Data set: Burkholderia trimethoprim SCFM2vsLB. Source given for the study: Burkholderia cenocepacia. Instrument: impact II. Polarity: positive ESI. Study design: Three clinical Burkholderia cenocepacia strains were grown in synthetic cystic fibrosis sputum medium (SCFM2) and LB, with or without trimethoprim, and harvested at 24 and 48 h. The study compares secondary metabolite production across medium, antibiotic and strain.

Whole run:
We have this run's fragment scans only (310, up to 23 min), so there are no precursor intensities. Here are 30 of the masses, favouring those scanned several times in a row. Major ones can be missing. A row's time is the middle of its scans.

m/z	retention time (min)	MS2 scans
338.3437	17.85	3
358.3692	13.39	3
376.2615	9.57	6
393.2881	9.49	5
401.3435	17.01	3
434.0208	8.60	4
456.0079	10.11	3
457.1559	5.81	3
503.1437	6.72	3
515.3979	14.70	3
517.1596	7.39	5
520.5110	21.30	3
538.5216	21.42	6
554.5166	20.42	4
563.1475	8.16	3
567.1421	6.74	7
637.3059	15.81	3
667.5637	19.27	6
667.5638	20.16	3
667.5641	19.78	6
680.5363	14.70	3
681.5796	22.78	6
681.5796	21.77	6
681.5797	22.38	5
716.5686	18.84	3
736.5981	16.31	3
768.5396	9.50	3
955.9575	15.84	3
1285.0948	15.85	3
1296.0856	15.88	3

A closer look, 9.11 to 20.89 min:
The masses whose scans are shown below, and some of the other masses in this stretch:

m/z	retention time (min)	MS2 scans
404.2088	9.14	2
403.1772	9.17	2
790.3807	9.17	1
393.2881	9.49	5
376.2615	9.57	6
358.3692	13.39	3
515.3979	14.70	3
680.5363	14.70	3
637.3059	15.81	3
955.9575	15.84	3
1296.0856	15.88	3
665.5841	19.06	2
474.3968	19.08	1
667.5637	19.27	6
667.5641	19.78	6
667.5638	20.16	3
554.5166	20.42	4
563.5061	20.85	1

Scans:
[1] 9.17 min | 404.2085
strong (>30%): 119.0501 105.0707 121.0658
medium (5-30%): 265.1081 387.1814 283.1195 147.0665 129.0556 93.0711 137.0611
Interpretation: C22H30NO6+; most likely C22H26O6 as [M+NH4]+. No structure assigned. Confidence 0.99.
Ranked candidates for C22H26O6 [M+NH4]+: Cc1ccc(C2OC3COC(c4ccc(C)cc4)OC3C(C(O)CO)O2)cc1 0.44; Cc1ccc(C2OCC(C(O)C(O)C3COC(c4ccc(C)cc4)O3)O2)cc1 0.07; Cc1ccc(C2OCC(C3OC(c4ccc(C)cc4)OC3C(O)CO)O2)cc1 0.04; Cc1cccc(C2OC3COC(c4cccc(C)c4)OC3C(C(O)CO)O2)c1 0.03; not listed 0.42
Assigned peaks: 387.1814 C22H27O6+ loss of NH3; 283.1195 C14H19O6+; 265.1081 C14H17O5+; 147.0665 C6H11O4+; 137.0611 C8H9O2+; 129.0556 C6H9O3+; 121.0658 C8H9O+; 119.0501 C8H7O+; 105.0707 C8H9+; 93.0711 C7H9+

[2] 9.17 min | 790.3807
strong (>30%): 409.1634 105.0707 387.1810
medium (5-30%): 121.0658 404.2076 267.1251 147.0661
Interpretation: C44H56NO12+; most likely C22H26O6 as [2M+NH4]+. No structure assigned. Another ion of the same compound would help confirm this. Confidence 0.92.
Assigned peaks: 267.1251 C14H19O5+; 147.0661 C6H11O4+; 121.0658 C8H9O+; 105.0707 C8H9+

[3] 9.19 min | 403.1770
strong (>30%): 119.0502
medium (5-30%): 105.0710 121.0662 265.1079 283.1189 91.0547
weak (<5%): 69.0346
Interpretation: C22H27O7+; most likely C22H26O7 as [M+H]+. No structure assigned. Confidence 0.95.
Ranked candidates for C22H26O7 [M+H]+: Cc1ccc(C2OC3COC(c4ccc(CO)cc4)OC3C(C(O)CO)O2)cc1 (in silico) 0.06; Cc1ccc(C2OCC3OC(c4ccc(CO)cc4)OC(C(O)CO)C3O2)cc1 (in silico) 0.04; Cc1ccc(C(=O)OCC(O)C(O)C(O)C2COC(c3ccc(C)cc3)O2)cc1 (in silico) 0.04; not listed 0.86
Assigned peaks: 283.1189 C14H19O6+; 265.1079 C14H17O5+; 121.0662 C8H9O+; 119.0502 C8H7O+; 105.0710 C8H9+; 91.0547 C7H7+

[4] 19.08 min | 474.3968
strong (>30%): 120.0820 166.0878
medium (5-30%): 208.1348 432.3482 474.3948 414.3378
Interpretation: C30H52NO3+; most likely C30H51NO3 as [M+H]+. No structure assigned. Confidence 0.97. Class: Carboxylic acids and derivatives.
Ranked candidates for C30H51NO3 [M+H]+: propan-2-yl (2S)-2-(octadecanoylamino)-3-phenylpropanoate, CCCCCCCCCCCCCCCCCC(=O)NC(Cc1ccccc1)C(=O)OC(C)C 0.17; Phe-C21:0, CCCCCCCCCCCCCCCCCCCCC(=O)NC(Cc1ccccc1)C(=O)O (in silico) 0.03; not listed 0.80
Assigned peaks: 474.3948 C30H52NO3+ precursor; 432.3482 C27H46NO3+ loss of C3H6; 414.3378 C27H44NO2+ loss of C3H8O; 208.1348 C12H18NO2+; 166.0878 C9H12NO2+; 120.0820 C8H10N+

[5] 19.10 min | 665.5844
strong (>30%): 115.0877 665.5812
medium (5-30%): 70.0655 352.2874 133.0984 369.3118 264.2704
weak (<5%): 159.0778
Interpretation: C40H77N2O5+; most likely C40H76N2O5 as [M+H]+. No structure assigned. Confidence 0.96. Class: Carboxylic acids and derivatives.
Ranked candidates for C40H76N2O5 [M+H]+: CCCCCCCCCCCCCC(CC(=O)NC(CCCN)C(=O)O)OC(=O)CCCCCCCCCC1CC1CCCCCC 0.47; CCCCCCCCCC=CCCCCCCCC(=O)OC(CCCCCCCC)CCCCCCC(=O)NC(CCCN)C(=O)O 0.12; CCCCCCC=CCCCCCCCC(=O)OC(CCCCCCCCCC)CCCCCCCC(=O)NC(CCCN)C(=O)O 0.03; not listed 0.38
Assigned peaks: 665.5812 C40H77N2O5+ precursor; 369.3118 C21H41N2O3+; 352.2874 C21H38NO3+; 264.2704 C18H34N+; 159.0778 C6H11N2O3+; 133.0984 C5H13N2O2+; 115.0877 C5H11N2O+; 70.0655 C4H8N+

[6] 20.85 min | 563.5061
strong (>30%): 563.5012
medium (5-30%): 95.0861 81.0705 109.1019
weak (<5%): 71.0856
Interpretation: Ion formula C36H67O4+; adduct and structure open. Confidence 0.91.
Assigned peaks: 563.5012 C36H67O4+ precursor; 109.1019 C8H13+; 95.0861 C7H11+; 81.0705 C6H9+; 71.0856 C5H11+

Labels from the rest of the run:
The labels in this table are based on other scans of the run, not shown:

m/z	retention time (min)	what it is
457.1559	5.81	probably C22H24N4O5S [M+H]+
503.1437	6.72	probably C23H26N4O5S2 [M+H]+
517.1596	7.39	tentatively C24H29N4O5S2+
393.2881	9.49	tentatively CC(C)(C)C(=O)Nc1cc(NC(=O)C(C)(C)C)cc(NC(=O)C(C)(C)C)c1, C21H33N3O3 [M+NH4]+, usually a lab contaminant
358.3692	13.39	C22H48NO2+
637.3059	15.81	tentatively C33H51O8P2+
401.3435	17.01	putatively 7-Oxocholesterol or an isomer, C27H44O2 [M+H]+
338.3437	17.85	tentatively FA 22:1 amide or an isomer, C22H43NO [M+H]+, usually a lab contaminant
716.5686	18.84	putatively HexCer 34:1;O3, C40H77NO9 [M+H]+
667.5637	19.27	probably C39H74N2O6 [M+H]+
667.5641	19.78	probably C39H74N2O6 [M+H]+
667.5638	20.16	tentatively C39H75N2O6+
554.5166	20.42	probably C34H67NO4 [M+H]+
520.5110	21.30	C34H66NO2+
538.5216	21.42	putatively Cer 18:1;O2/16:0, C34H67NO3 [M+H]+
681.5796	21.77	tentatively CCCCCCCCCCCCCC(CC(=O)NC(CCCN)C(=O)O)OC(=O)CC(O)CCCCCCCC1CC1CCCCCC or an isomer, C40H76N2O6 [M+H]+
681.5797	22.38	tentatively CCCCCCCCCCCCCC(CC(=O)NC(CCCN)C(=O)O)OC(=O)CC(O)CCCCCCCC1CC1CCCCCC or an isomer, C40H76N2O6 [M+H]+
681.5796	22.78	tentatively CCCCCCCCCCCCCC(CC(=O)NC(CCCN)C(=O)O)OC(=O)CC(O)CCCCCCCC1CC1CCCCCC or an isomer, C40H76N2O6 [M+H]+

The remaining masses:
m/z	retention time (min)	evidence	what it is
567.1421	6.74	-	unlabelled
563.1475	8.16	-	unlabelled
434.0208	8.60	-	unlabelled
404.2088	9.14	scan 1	probably C22H26O6 [M+NH4]+
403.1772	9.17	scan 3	probably C22H26O7 [M+H]+
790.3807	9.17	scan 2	probably C22H26O6 [2M+NH4]+
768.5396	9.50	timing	probably [2M+NH4]+ of the molecule that gives 393.2881 (C21H33N3O3), usually a lab contaminant
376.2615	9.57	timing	probably [M+H]+ of the molecule that gives 393.2881 (C21H33N3O3), usually a lab contaminant
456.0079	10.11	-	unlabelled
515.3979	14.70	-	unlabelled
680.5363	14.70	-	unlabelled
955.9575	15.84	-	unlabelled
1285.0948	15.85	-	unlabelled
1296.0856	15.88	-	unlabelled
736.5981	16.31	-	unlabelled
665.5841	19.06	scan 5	probably C40H76N2O5 [M+H]+
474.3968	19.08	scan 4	probably C30H51NO3 [M+H]+
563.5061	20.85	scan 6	C36H67O4+

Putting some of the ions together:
- At 9.49 min, 3 masses probably come from one molecule, tentatively CC(C)(C)C(=O)Nc1cc(NC(=O)C(C)(C)C)cc(NC(=O)C(C)(C)C)c1 (C21H33N3O3), usually a lab contaminant: 393.2881 [M+NH4]+, 376.2615 [M+H]+ and 768.5396 [2M+NH4]+.